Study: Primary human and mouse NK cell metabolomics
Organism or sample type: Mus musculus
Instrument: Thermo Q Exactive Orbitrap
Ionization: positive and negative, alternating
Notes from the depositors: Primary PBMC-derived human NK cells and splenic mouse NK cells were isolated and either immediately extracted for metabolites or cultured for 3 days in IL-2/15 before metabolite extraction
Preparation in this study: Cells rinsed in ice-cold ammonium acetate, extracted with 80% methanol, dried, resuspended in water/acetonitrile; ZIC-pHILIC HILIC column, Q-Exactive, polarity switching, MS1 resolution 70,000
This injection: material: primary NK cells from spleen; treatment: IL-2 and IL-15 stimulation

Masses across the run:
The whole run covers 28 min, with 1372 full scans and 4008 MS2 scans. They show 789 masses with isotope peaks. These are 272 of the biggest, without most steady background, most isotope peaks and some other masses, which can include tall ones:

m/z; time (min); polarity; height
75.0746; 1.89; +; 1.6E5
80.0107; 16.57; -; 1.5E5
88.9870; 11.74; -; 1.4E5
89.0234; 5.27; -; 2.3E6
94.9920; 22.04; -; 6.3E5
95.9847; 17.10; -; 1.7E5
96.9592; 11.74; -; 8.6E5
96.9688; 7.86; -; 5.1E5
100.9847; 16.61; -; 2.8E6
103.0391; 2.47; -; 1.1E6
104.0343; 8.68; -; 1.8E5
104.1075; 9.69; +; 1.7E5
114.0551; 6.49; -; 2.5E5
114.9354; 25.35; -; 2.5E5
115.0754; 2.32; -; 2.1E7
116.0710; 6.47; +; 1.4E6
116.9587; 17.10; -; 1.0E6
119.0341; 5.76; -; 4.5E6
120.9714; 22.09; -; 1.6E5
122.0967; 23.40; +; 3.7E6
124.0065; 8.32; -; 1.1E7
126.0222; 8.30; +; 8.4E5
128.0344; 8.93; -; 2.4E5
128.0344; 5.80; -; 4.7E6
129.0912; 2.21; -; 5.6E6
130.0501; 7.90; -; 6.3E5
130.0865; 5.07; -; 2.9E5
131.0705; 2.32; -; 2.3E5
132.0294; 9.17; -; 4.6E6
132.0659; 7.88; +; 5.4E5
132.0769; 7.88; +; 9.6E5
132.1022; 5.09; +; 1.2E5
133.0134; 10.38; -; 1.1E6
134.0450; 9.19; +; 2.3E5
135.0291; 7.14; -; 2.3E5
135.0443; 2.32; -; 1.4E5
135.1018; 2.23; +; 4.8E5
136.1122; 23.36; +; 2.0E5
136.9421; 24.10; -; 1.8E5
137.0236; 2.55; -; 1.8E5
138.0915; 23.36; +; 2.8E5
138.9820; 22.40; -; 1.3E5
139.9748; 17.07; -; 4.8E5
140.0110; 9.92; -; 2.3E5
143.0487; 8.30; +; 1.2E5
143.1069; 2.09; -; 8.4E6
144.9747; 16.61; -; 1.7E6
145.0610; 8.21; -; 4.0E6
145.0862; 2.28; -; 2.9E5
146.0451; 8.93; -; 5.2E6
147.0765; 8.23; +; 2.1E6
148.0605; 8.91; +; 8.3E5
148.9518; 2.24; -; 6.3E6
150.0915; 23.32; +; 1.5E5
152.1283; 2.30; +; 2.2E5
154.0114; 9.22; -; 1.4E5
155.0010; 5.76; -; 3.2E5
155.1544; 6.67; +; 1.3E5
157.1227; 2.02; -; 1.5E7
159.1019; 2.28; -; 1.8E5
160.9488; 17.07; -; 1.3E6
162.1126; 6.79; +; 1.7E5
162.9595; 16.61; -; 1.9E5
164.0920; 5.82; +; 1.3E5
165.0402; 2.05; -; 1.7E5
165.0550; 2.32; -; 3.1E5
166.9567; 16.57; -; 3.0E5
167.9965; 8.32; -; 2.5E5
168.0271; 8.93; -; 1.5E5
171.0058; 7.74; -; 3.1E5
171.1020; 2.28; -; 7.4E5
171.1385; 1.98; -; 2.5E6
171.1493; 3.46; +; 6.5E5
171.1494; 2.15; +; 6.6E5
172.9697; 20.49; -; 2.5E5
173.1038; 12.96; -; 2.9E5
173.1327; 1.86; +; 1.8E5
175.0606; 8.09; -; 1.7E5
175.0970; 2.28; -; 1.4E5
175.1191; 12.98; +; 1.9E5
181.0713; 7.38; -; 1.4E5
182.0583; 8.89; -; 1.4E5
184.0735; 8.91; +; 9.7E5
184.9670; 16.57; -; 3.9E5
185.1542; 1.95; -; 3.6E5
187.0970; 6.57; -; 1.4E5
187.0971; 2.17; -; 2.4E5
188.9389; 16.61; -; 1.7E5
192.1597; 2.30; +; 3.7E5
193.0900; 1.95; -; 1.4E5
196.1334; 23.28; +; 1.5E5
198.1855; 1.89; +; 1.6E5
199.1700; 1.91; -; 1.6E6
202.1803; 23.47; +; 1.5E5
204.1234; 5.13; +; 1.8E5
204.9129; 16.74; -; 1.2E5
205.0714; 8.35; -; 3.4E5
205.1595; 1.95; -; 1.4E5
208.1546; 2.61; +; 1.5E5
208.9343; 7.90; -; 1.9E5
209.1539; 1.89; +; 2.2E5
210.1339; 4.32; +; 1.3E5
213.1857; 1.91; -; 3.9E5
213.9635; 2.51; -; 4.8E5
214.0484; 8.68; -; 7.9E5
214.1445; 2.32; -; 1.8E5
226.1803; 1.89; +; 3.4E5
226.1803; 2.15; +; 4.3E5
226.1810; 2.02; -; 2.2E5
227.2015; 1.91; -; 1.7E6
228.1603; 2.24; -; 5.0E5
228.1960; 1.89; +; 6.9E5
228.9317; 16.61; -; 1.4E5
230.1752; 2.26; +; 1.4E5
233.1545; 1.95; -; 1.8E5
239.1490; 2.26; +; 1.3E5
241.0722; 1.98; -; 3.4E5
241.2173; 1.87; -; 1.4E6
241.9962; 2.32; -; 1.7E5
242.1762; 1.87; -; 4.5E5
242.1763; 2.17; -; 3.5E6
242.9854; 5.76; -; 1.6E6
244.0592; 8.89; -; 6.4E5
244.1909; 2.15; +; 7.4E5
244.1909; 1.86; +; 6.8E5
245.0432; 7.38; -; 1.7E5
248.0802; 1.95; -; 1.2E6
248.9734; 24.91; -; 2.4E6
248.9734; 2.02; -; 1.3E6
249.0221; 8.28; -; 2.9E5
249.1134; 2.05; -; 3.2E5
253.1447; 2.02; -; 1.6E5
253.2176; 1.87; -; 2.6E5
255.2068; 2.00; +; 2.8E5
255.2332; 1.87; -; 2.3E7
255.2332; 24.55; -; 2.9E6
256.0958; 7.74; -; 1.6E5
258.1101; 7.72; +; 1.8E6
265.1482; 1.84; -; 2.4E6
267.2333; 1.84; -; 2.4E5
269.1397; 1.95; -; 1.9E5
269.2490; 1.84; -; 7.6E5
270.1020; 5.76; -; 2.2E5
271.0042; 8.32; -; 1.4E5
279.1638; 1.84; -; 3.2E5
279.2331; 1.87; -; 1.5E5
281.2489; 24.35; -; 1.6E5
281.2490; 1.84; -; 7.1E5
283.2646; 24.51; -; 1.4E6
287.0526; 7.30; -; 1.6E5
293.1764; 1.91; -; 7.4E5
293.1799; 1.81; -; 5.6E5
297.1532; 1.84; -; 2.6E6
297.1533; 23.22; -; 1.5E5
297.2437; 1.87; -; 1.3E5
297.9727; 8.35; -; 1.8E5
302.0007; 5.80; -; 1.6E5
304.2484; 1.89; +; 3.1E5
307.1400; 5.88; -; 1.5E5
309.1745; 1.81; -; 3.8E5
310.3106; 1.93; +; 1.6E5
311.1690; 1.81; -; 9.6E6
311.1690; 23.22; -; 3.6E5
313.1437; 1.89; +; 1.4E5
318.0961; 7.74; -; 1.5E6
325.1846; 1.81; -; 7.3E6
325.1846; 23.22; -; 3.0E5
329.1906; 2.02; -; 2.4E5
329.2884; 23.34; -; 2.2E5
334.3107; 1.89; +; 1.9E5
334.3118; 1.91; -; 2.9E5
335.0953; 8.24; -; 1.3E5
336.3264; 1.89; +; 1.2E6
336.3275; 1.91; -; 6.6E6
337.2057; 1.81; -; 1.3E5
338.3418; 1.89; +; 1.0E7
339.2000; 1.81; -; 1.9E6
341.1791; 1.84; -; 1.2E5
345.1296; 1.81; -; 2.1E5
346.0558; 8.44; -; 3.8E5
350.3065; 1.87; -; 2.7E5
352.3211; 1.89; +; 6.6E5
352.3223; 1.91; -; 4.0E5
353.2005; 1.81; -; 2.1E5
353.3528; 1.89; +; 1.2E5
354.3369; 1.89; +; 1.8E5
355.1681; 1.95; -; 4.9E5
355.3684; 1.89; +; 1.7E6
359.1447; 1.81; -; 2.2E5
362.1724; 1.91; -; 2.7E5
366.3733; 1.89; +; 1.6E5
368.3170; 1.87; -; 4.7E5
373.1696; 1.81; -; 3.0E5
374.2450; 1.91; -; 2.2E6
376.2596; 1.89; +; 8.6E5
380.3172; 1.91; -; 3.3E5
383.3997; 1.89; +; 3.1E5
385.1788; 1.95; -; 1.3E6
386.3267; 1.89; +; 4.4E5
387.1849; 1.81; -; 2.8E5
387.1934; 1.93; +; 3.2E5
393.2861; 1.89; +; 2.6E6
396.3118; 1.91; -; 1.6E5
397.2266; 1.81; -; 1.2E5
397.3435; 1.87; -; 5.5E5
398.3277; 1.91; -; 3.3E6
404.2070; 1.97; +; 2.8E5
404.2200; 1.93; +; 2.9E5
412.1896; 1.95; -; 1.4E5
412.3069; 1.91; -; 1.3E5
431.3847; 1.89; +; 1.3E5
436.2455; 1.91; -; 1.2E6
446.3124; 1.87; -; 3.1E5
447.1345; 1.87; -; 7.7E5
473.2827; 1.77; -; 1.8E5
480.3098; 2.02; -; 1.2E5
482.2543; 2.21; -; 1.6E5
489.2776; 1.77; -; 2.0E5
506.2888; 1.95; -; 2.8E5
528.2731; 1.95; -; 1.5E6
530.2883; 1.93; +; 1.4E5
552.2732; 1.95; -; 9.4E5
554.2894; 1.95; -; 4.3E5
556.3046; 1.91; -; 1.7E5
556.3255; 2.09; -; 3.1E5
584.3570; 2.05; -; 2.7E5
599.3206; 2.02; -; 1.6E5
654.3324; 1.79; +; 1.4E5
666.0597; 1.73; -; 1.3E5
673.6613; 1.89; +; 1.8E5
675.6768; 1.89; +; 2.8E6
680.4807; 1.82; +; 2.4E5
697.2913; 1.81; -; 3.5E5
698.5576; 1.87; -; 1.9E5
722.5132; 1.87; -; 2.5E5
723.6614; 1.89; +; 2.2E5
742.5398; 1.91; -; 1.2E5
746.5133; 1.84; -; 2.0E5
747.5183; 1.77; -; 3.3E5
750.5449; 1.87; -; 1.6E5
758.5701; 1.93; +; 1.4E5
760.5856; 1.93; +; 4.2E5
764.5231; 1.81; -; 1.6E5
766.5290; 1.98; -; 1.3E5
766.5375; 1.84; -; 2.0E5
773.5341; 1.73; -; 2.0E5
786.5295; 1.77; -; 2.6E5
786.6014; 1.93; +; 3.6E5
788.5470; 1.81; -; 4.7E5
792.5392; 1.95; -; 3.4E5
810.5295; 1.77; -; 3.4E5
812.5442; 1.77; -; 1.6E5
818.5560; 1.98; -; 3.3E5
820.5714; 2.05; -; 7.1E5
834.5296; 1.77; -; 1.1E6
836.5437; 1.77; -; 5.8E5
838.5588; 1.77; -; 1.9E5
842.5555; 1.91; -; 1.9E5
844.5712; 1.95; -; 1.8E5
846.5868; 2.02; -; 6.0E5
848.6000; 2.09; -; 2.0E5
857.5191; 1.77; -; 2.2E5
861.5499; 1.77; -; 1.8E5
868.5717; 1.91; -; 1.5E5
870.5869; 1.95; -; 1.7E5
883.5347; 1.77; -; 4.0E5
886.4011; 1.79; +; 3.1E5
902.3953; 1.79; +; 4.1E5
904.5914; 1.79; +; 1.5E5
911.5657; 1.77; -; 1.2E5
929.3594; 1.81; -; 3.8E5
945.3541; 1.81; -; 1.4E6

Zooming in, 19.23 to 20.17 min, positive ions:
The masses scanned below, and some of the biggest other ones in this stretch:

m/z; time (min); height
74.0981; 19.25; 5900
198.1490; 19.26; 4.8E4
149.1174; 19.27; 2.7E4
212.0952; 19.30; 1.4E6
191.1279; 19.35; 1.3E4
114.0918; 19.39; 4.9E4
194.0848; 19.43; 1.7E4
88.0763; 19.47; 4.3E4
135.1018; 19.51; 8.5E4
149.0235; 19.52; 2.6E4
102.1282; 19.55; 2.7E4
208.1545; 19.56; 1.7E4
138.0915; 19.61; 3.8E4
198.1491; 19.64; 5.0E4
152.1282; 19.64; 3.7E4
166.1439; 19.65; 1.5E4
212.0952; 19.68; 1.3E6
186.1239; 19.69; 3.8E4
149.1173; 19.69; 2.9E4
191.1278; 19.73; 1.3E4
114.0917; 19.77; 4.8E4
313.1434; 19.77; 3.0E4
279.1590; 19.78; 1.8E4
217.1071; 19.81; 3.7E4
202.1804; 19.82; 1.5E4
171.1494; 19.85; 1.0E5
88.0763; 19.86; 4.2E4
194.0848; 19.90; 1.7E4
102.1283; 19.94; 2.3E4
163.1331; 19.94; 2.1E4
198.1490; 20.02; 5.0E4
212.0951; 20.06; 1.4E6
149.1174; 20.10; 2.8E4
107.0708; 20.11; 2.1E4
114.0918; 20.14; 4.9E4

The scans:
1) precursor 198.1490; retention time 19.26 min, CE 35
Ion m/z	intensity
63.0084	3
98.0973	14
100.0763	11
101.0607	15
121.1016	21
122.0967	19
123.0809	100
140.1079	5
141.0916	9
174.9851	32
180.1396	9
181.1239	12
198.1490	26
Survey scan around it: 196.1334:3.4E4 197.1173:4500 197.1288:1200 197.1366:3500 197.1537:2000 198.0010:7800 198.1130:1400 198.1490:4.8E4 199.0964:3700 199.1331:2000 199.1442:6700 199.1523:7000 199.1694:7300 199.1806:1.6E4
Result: Ion formula C11H20NO2+; adduct and structure open.
Peak assignments:
  98.0973 C6H12N+ loss of C5H8O2
  100.0763 C5H10NO+ loss of C6H10O
  101.0607 C5H9O2+ loss of C6H11N
  121.1016 C9H13+ loss of C2H7NO2
  122.0967 C8H12N+ loss of C3H8O2
  123.0809 C8H11O+ loss of C3H9NO
  140.1079 C8H14NO+ loss of C3H6O
  141.0916 C8H13O2+ loss of C3H7N
  180.1396 C11H18NO+ loss of H2O
  181.1239 C11H17O2+ loss of NH3
  198.1490 C11H20NO2+ (precursor)

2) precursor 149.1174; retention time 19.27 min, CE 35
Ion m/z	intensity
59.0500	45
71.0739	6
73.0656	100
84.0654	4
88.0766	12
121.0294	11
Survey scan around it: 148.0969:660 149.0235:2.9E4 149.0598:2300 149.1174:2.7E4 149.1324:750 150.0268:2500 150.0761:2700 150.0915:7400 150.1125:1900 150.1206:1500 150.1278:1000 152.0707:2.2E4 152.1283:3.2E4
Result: Likely formula C7H16O3 ([M+H]+, ion C7H17O3+). Class: Organooxygen compounds.
Chance of each structure for C7H16O3 [M+H]+:
  1-(1-methoxypropan-2-yloxy)propan-2-ol, COCC(C)OCC(C)O (10%)
  2-(2-methoxypropoxy)propan-1-ol, COC(C)COC(C)CO (3%)
  not listed (87%)
Peak assignments:
  59.0500 C3H7O+ loss of C4H10O2
  73.0656 C4H9O+ loss of C3H8O2

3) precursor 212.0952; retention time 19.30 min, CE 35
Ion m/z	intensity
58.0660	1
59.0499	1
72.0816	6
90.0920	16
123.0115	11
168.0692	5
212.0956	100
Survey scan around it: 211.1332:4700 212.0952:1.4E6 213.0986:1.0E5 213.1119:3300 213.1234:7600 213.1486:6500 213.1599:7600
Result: Ion formula C7H18NO4S+; adduct and structure open.
Peak assignments:
  59.0499 C3H7O+ loss of C4H11NO3S
  72.0816 C4H10N+ loss of C3H8O4S
  90.0920 C4H12NO+ loss of C3H6O3S
  123.0115 C3H7O3S+ loss of C4H11NO
  168.0692 C5H14NO3S+ loss of C2H4O
  212.0956 C7H18NO4S+ (precursor)

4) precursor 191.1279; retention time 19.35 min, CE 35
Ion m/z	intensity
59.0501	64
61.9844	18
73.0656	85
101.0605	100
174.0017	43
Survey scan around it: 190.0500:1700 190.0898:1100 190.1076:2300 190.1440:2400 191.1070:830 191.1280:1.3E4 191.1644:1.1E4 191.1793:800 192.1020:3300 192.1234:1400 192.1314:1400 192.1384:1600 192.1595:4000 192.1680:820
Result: Likely formula C9H18O4 ([M+H]+, ion C9H19O4+). The spectrum may be mixed.
Peak assignments:
  59.0501 C3H7O+ loss of C6H12O3
  73.0656 C4H9O+ loss of C5H10O3
  101.0605 C5H9O2+ loss of C4H10O2

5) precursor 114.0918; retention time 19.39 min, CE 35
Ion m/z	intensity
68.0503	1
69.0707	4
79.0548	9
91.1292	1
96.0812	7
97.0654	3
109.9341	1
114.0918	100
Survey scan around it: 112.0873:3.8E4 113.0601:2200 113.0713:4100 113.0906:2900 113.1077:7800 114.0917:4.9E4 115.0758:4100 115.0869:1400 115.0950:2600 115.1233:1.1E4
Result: Ion formula C6H12NO+; adduct and structure open.
Peak assignments:
  68.0503 C4H6N+ loss of C2H6O
  69.0707 C5H9+ loss of CH3NO
  79.0548 C6H7+ loss of H2O + NH3
  96.0812 C6H10N+ loss of H2O
  97.0654 C6H9O+ loss of NH3
  114.0918 C6H12NO+ (precursor)

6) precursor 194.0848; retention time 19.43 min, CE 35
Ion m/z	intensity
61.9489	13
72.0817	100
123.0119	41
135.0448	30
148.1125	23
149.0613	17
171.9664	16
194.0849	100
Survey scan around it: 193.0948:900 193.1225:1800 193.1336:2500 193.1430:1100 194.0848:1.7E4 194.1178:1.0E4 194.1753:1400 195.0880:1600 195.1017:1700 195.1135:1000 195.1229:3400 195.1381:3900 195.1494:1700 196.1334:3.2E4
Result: Likely formula C7H17NO4S ([M+H-H2O]+, ion C7H16NO3S+). A better scan would help confirm this.
Chance of each structure for C7H17NO4S [M+H-H2O]+:
  3-[2-hydroxypropyl(methyl)amino]propane-1-sulfonic acid, CC(O)CN(C)CCCS(=O)(=O)O (32%)
  not listed (68%)
Peak assignments:
  72.0817 C4H10N+ loss of C3H6O3S
  123.0119 C3H7O3S+ loss of C4H9N
  194.0849 C7H16NO3S+ (precursor)

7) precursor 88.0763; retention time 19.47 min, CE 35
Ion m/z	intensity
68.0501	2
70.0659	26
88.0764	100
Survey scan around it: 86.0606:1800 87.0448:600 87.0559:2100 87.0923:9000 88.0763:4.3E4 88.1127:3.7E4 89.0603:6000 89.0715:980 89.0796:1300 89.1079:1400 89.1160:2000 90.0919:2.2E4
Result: Likely formula C4H9NO ([M+H]+, ion C4H10NO+).
Chance of each structure:
  2-(1-Aziridinyl)ethanol, OCCN1CC1 as [M+H]+ (9%)
  Morpholine, C1COCCN1 as [M+H]+ (6%)
  Diethanolamine, OCCNCCO as [M+H-H2O]+ (5%)
  pyrrolidin-3-ol, OC1CCNC1 as [M+H]+ (4%)
  not listed (76%)
Peak assignments:
  70.0659 C4H8N+ loss of H2O
  88.0764 C4H10NO+ (precursor)

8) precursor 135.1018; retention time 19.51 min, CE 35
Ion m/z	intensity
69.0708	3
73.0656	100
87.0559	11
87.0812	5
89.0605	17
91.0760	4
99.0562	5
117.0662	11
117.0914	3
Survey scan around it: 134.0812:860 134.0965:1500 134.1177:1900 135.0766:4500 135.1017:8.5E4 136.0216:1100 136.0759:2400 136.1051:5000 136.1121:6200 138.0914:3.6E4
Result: Tentatively 2-(2-Ethoxyethoxy)ethanol, CCOCCOCCO or a related isomer (C6H14O3, [M+H]+). Class: Organooxygen compounds.
Chance of each structure for C6H14O3 [M+H]+:
  2-(2-Ethoxyethoxy)ethanol, CCOCCOCCO (46%)
  not listed (54%)
Peak assignments:
  73.0656 C4H9O+ loss of C2H6O2
  87.0812 C5H11O+ loss of CH4O2
  89.0605 C4H9O2+ loss of C2H6O

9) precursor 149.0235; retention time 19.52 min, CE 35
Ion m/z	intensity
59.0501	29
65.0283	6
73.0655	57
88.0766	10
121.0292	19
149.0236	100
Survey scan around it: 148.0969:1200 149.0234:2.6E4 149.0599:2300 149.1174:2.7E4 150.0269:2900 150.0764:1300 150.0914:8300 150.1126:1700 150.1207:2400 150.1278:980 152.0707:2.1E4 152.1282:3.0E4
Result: Ion formula C8H5O3+; adduct and structure open. A better scan would help confirm this. The spectrum may be mixed.

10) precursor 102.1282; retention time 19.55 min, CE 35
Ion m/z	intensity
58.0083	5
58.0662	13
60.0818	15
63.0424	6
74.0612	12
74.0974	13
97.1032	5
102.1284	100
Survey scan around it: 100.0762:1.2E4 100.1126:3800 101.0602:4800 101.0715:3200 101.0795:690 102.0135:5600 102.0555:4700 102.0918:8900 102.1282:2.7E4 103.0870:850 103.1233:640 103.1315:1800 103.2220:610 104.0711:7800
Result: Ion formula C6H16N+; adduct and structure open. Class: Organonitrogen compounds.
Peak assignments:
  58.0662 C3H8N+ loss of C3H8
  60.0818 C3H10N+ loss of C3H6
  74.0974 C4H12N+ loss of C2H4
  102.1284 C6H16N+ (precursor)

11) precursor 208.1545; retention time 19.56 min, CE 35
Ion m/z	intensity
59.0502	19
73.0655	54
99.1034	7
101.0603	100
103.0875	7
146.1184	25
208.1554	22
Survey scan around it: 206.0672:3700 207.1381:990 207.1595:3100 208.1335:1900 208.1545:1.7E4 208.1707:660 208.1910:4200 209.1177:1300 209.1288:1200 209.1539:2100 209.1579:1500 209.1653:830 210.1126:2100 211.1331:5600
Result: Best ion formula, uncertain: C9H22NO4+.
Peak assignments:
  59.0502 C3H7O+ loss of C6H15NO3
  73.0655 C4H9O+ loss of C5H13NO3
  101.0603 C5H9O2+
  208.1554 C9H22NO4+ (precursor)

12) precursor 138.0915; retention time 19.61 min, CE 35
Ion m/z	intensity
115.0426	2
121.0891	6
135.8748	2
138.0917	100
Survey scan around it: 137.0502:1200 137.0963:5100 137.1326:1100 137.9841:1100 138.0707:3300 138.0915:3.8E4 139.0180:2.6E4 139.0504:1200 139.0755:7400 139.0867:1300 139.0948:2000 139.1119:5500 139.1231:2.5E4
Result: Likely formula C8H11NO ([M+H]+, ion C8H12NO+).

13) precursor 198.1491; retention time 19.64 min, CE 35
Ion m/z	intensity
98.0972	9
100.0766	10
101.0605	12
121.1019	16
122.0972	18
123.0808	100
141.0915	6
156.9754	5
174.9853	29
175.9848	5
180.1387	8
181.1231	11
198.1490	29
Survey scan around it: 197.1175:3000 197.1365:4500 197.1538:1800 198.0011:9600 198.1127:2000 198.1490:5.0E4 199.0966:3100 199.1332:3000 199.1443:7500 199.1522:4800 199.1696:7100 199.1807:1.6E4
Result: Ion formula C11H20NO2+; adduct and structure open.
Peak assignments:
  98.0972 C6H12N+ loss of C5H8O2
  100.0766 C5H10NO+ loss of C6H10O
  101.0605 C5H9O2+ loss of C6H11N
  121.1019 C9H13+ loss of C2H7NO2
  122.0972 C8H12N+ loss of C3H8O2
  123.0808 C8H11O+ loss of C3H9NO
  141.0915 C8H13O2+ loss of C3H7N
  180.1387 C11H18NO+ loss of H2O
  181.1231 C11H17O2+ loss of NH3
  198.1490 C11H20NO2+ (precursor)

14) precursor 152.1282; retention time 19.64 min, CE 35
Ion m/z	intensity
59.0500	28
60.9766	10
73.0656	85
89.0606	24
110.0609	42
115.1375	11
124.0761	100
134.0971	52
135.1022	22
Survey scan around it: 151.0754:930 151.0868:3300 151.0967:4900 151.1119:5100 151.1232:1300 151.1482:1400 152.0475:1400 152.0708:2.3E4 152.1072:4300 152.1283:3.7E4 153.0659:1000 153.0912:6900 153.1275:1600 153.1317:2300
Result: Ion formula C6H18NO3+; adduct and structure open.

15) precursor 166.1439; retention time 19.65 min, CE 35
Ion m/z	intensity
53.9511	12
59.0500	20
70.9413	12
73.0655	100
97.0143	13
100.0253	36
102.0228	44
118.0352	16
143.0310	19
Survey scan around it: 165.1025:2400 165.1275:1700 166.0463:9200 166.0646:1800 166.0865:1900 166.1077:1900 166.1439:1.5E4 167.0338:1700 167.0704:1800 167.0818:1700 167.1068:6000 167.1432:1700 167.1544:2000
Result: Likely formula C7H16O3 ([M+NH4]+, ion C7H20NO3+). The spectrum may be mixed.

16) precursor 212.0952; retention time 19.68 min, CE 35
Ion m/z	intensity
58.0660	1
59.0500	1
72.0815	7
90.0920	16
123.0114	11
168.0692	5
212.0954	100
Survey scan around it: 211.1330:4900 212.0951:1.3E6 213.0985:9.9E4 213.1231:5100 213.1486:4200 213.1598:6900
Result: Ion formula C7H18NO4S+; adduct and structure open. Class: Organic sulfonic acids and derivatives.
Peak assignments:
  59.0500 C3H7O+ loss of C4H11NO3S
  72.0815 C4H10N+ loss of C3H8O4S
  90.0920 C4H12NO+ loss of C3H6O3S
  123.0114 C3H7O3S+ loss of C4H11NO
  168.0692 C5H14NO3S+ loss of C2H4O
  212.0954 C7H18NO4S+ (precursor)

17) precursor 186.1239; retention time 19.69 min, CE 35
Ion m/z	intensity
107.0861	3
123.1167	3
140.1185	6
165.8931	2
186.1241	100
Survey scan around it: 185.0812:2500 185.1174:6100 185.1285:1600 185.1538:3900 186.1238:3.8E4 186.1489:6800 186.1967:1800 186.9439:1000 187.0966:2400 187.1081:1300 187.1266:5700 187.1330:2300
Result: Best ion formula, uncertain: C8H16N3O2+. A better scan would help confirm this.

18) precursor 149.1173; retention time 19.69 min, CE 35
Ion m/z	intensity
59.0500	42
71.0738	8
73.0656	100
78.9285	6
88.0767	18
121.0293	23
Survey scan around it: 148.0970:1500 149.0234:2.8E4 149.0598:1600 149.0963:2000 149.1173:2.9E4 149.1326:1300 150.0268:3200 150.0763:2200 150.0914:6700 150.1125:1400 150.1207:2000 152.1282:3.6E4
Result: Likely formula C7H16O3 ([M+H]+, ion C7H17O3+). Class: Organooxygen compounds.
Chance of each structure for C7H16O3 [M+H]+:
  1-(1-methoxypropan-2-yloxy)propan-2-ol, COCC(C)OCC(C)O (10%)
  2-(2-methoxypropoxy)propan-1-ol, COC(C)COC(C)CO (3%)
  not listed (87%)
Peak assignments:
  59.0500 C3H7O+ loss of C4H10O2
  73.0656 C4H9O+ loss of C3H8O2

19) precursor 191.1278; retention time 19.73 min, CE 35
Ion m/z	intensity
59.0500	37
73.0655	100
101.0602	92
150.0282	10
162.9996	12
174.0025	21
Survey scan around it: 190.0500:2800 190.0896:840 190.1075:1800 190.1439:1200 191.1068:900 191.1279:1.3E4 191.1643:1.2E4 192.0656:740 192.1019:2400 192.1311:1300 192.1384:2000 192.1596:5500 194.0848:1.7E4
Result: Likely formula C9H18O4 ([M+H]+, ion C9H19O4+).
Peak assignments:
  59.0500 C3H7O+ loss of C6H12O3
  73.0655 C4H9O+ loss of C5H10O3
  101.0602 C5H9O2+ loss of C4H10O2

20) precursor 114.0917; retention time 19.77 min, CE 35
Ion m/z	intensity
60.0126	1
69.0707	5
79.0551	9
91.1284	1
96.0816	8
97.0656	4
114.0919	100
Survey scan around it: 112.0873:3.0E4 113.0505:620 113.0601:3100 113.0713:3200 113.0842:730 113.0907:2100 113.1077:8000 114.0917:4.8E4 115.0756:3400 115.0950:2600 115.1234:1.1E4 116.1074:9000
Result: Ion formula C6H12NO+; adduct and structure open.
Peak assignments:
  69.0707 C5H9+ loss of CH3NO
  79.0551 C6H7+ loss of H2O + NH3
  96.0816 C6H10N+ loss of H2O
  97.0656 C6H9O+ loss of NH3
  114.0919 C6H12NO+ (precursor)

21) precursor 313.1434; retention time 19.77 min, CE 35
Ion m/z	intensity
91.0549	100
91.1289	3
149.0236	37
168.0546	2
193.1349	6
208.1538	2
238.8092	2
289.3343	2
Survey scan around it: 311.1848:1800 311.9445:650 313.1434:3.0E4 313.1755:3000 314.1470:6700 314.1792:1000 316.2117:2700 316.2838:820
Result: [M+H]+ of C19H20O4; probably Benzyl butyl phthalate, CCCCOC(=O)c1ccccc1C(=O)OCc1ccccc1 or a near isomer.
Peak assignments:
  91.0549 C7H7+
  149.0236 C8H5O3+ loss of C11H16O

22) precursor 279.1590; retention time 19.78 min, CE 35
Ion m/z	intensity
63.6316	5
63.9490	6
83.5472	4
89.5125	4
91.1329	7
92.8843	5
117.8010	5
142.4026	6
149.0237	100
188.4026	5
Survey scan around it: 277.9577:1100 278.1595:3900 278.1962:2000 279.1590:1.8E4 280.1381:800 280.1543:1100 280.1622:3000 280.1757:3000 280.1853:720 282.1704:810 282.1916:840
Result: Ion formula C16H23O4+; adduct and structure open. Class: Benzene and substituted derivatives.
Chance of each structure for C16H22O4 [M+H]+:
  Dibutyl phthalate, CCCCOC(=O)c1ccccc1C(=O)OCCCC (30%)
  Diisobutyl phthalate, CC(C)COC(=O)c1ccccc1C(=O)OCC(C)C (7%)
  Octyl hydrogen phthalate, CCCCCCCCOC(=O)c1ccccc1C(=O)O (5%)
  not listed (58%)
Peak assignments:
  149.0237 C8H5O3+ loss of C8H18O

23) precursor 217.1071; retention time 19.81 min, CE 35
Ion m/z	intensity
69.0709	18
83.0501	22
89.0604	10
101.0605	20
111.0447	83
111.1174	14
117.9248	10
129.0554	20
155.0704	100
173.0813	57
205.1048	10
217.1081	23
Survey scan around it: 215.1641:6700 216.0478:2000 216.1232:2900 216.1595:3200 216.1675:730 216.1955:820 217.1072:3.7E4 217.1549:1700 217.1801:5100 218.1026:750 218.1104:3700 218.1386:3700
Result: Tentatively Lactone G (AA-DEG), O=C1CCCCC(=O)OCCOCCO1 or a related isomer (C10H16O5, [M+H]+).
Chance of each structure:
  Lactone G (AA-DEG), O=C1CCCCC(=O)OCCOCCO1 as [M+H]+ (33%)
  bis(2-hydroxyethyl) hexanedioate, O=C(CCCCC(=O)OCCO)OCCO as [M+H-H2O]+ (7%)
  6-[2-(2-hydroxyethoxy)ethoxy]-6-oxohexanoic acid, O=C(O)CCCCC(=O)OCCOCCO as [M+H-H2O]+ (6%)
  not listed (54%)
Peak assignments:
  69.0709 C5H9+ loss of C5H8O5
  83.0501 C5H7O+ loss of C5H10O4
  89.0604 C4H9O2+ loss of C6H8O3
  101.0605 C5H9O2+ loss of C5H8O3
  111.0447 C6H7O2+ loss of C4H10O3
  111.1174 C8H15+ loss of C2H2O5
  129.0554 C6H9O3+ loss of C4H8O2
  155.0704 C8H11O3+ loss of C2H6O2
  173.0813 C8H13O4+ loss of C2H4O
  217.1081 C10H17O5+ (precursor)

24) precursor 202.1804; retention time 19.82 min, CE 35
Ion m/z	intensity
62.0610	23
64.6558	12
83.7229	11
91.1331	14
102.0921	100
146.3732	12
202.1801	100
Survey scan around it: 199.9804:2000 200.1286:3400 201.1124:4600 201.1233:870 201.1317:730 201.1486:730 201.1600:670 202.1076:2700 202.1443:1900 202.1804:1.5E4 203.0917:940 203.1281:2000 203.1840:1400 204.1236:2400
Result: [M+H]+ of C11H23NO2; probably 4-Hydroxy-1-(2-hydroxyethyl)-2,2,6,6-tetramethylpiperidine, CC1(C)CC(O)CC(C)(C)N1CCO or a near isomer.
Chance of each structure for C11H23NO2 [M+H]+:
  4-Hydroxy-1-(2-hydroxyethyl)-2,2,6,6-tetramethylpiperidine, CC1(C)CC(O)CC(C)(C)N1CCO (28%)
  not listed (72%)
Peak assignments:
  62.0610 C2H8NO+ loss of C9H16O
  102.0921 C5H12NO+ loss of C6H12O
  202.1801 C11H24NO2+ (precursor)

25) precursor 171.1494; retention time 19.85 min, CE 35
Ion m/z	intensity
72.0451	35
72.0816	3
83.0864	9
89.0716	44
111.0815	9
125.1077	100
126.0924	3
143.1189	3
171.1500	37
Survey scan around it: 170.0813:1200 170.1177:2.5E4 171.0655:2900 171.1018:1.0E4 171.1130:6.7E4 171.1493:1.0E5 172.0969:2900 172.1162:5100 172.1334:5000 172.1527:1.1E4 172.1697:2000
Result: Likely formula C9H18N2O ([M+H]+, ion C9H19N2O+).
Peak assignments:
  72.0451 C3H6NO+ loss of C6H13N
  83.0864 C6H11+ loss of C3H8N2O
  89.0716 C3H9N2O+ loss of C6H10
  111.0815 C7H11O+ loss of C2H8N2
  125.1077 C7H13N2+ loss of C2H6O
  171.1500 C9H19N2O+ (precursor)

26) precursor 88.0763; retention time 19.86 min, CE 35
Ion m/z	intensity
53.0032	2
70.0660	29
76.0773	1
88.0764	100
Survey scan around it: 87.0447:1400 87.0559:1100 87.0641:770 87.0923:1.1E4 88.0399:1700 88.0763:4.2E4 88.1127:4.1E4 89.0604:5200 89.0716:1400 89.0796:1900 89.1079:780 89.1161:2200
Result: Likely formula C4H9NO ([M+H]+, ion C4H10NO+). The spectrum may be mixed.
Chance of each structure for C4H9NO [M+H]+:
  2-(1-Aziridinyl)ethanol, OCCN1CC1 (28%)
  (1-methylaziridin-2-yl)methanol, CN1CC1CO (6%)
  1-(methylamino)prop-2-en-1-ol, C=CC(O)NC (6%)
  not listed (60%)
Peak assignments:
  70.0660 C4H8N+ loss of H2O
  88.0764 C4H10NO+ (precursor)

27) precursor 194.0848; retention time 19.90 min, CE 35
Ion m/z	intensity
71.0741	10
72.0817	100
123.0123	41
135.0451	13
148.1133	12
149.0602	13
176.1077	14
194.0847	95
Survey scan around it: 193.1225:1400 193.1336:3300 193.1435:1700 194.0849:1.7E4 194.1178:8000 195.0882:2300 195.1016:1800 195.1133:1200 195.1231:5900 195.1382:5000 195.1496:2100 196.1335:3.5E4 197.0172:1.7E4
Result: Likely formula C7H17NO4S ([M+H-H2O]+, ion C7H16NO3S+). A better scan would help confirm this.
Chance of each structure for C7H17NO4S [M+H-H2O]+:
  3-[2-hydroxypropyl(methyl)amino]propane-1-sulfonic acid, CC(O)CN(C)CCCS(=O)(=O)O (32%)
  not listed (68%)
Peak assignments:
  72.0817 C4H10N+ loss of C3H6O3S
  123.0123 C3H7O3S+ loss of C4H9N
  194.0847 C7H16NO3S+ (precursor)

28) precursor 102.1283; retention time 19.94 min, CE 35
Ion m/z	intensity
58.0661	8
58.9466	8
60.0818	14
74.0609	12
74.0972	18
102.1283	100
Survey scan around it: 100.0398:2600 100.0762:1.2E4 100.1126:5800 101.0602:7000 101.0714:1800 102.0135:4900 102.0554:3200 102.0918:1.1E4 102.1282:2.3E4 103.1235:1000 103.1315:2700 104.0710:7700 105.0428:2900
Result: Ion formula C6H16N+; adduct and structure open. Class: Organonitrogen compounds.
Peak assignments:
  58.0661 C3H8N+ loss of C3H8
  60.0818 C3H10N+ loss of C3H6
  74.0972 C4H12N+ loss of C2H4
  102.1283 C6H16N+ (precursor)

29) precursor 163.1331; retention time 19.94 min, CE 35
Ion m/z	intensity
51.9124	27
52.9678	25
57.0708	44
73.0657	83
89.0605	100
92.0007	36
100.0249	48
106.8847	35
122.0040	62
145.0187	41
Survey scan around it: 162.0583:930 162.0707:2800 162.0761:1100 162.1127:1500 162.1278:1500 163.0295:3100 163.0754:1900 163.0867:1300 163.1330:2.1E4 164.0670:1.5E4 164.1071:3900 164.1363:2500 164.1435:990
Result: Likely formula C8H18O3 ([M+H]+, ion C8H19O3+). Some main peaks are unassigned, so the spectrum may be mixed.

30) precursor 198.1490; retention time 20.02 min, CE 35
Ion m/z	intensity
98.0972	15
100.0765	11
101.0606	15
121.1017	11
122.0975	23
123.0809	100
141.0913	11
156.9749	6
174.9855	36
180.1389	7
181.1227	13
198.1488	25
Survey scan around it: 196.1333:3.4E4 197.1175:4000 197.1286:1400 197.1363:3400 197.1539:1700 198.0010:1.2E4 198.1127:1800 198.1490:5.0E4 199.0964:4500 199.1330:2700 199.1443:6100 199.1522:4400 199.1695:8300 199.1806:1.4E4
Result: Ion formula C11H20NO2+; adduct and structure open.
Peak assignments:
  98.0972 C6H12N+ loss of C5H8O2
  100.0765 C5H10NO+ loss of C6H10O
  101.0606 C5H9O2+ loss of C6H11N
  121.1017 C9H13+ loss of C2H7NO2
  122.0975 C8H12N+ loss of C3H8O2
  123.0809 C8H11O+ loss of C3H9NO
  141.0913 C8H13O2+ loss of C3H7N
  180.1389 C11H18NO+ loss of H2O
  181.1227 C11H17O2+ loss of NH3
  198.1488 C11H20NO2+ (precursor)

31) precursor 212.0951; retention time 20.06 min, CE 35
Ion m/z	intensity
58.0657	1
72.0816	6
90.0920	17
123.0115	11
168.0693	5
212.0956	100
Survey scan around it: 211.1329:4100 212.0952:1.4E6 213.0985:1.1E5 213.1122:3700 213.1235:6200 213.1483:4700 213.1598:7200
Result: Ion formula C7H18NO4S+; adduct and structure open. Class: Organic sulfonic acids and derivatives.
Peak assignments:
  58.0657 C3H8N+ loss of C4H10O4S
  72.0816 C4H10N+ loss of C3H8O4S
  90.0920 C4H12NO+ loss of C3H6O3S
  123.0115 C3H7O3S+ loss of C4H11NO
  168.0693 C5H14NO3S+ loss of C2H4O
  212.0956 C7H18NO4S+ (precursor)

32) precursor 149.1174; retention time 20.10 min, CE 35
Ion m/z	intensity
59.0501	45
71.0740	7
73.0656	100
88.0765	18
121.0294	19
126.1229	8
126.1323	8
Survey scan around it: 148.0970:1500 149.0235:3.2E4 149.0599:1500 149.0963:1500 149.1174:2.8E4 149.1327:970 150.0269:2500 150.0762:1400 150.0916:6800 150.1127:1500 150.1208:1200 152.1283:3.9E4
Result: Best ion formula, uncertain: C7H17O3+. The call may need more than this one scan. The spectrum may be mixed.
Chance of each structure for C7H16O3 [M+H]+:
  1-(1-methoxypropan-2-yloxy)propan-2-ol, COCC(C)OCC(C)O (15%)
  not listed (85%)
Peak assignments:
  59.0501 C3H7O+ loss of C4H10O2
  73.0656 C4H9O+ loss of C3H8O2

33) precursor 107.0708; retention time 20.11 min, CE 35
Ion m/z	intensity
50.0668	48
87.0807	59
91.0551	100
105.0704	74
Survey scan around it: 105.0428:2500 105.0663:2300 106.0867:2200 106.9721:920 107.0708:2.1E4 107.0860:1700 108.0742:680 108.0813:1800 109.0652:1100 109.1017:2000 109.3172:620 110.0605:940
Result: Best ion formula, uncertain: C4H11O3+. Some main peaks are unassigned, so the spectrum may be mixed.

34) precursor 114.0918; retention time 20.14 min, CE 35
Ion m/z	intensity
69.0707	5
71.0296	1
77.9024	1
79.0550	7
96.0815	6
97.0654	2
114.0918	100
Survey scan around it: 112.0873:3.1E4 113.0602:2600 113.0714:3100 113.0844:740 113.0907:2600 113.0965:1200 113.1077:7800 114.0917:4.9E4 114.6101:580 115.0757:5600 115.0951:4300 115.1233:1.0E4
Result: Ion formula C6H12NO+; adduct and structure open.
Peak assignments:
  69.0707 C5H9+ loss of CH3NO
  79.0550 C6H7+ loss of H2O + NH3
  96.0815 C6H10N+ loss of H2O
  97.0654 C6H9O+ loss of NH3
  114.0918 C6H12NO+ (precursor)

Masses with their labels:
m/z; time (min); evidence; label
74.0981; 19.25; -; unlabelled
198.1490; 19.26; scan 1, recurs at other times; C11H20NO2+ (perhaps background, or a peak's tail)
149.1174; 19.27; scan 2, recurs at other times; probably C7H16O3 [M+H]+ (perhaps background, or a peak's tail)
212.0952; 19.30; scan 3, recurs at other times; C7H18NO4S+ (perhaps background, or a peak's tail)
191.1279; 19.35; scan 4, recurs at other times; probably C9H18O4 [M+H]+ (the spectrum may be mixed) (perhaps background, or a peak's tail)
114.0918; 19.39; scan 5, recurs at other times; C6H12NO+ (perhaps background, or a peak's tail)
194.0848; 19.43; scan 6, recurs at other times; probably C7H17NO4S [M+H-H2O]+ (perhaps background, or a peak's tail)
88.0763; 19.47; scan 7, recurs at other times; probably C4H9NO [M+H]+ (perhaps background, or a peak's tail)
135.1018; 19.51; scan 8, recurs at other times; tentatively 2-(2-Ethoxyethoxy)ethanol or an isomer, C6H14O3 [M+H]+, usually a lab contaminant (perhaps background, or a peak's tail)
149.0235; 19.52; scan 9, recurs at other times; probably C8H5O3+ (the spectrum may be mixed) (perhaps background, or a peak's tail)
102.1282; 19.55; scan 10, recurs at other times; C6H16N+ (perhaps background, or a peak's tail)
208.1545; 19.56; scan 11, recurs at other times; tentatively C9H22NO4+ (perhaps background, or a peak's tail)
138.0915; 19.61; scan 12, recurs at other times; probably C8H11NO [M+H]+ (perhaps background, or a peak's tail)
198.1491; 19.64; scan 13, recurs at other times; C11H20NO2+ (perhaps background, or a peak's tail)
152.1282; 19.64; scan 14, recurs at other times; probably C6H18NO3+ (perhaps background, or a peak's tail)
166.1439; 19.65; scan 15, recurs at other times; probably C7H16O3 [M+NH4]+ (the spectrum may be mixed) (perhaps background, or a peak's tail)
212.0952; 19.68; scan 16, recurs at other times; C7H18NO4S+ (perhaps background, or a peak's tail)
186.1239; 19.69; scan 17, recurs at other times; tentatively C8H16N3O2+ (perhaps background, or a peak's tail)
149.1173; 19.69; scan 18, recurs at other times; probably C7H16O3 [M+H]+ (perhaps background, or a peak's tail)
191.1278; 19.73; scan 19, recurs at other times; probably C9H18O4 [M+H]+ (perhaps background, or a peak's tail)
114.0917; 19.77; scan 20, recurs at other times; C6H12NO+ (perhaps background, or a peak's tail)
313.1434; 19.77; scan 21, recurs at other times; likely Benzyl butyl phthalate or an isomer, C19H20O4 [M+H]+, usually a lab contaminant (perhaps background, or a peak's tail)
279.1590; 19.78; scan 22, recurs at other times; C16H23O4+ (perhaps background, or a peak's tail)
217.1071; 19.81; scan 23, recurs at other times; tentatively Lactone G (AA-DEG) or an isomer, C10H16O5 [M+H]+, usually a lab contaminant (perhaps background, or a peak's tail)
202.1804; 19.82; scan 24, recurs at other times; likely 4-Hydroxy-1-(2-hydroxyethyl)-2,2,6,6-tetramethylpiperidine or an isomer, C11H23NO2 [M+H]+, usually a lab contaminant (perhaps background, or a peak's tail)
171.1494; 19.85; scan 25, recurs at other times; probably C9H18N2O [M+H]+ (perhaps background, or a peak's tail)
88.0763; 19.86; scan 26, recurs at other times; probably C4H9NO [M+H]+ (the spectrum may be mixed) (perhaps background, or a peak's tail)
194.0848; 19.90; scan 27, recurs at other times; probably C7H17NO4S [M+H-H2O]+ (perhaps background, or a peak's tail)
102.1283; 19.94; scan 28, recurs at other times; C6H16N+ (perhaps background, or a peak's tail)
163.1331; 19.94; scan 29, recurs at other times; probably C8H18O3 [M+H]+ (the spectrum may be mixed) (perhaps background, or a peak's tail)
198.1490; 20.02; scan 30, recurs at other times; C11H20NO2+ (perhaps background, or a peak's tail)
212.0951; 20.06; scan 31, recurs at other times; C7H18NO4S+ (perhaps background, or a peak's tail)
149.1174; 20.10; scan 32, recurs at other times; tentatively C7H17O3+ (the spectrum may be mixed) (perhaps background, or a peak's tail)
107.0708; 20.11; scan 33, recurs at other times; tentatively C4H11O3+ (the spectrum may be mixed) (perhaps background, or a peak's tail)
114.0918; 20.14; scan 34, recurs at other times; C6H12NO+ (perhaps background, or a peak's tail)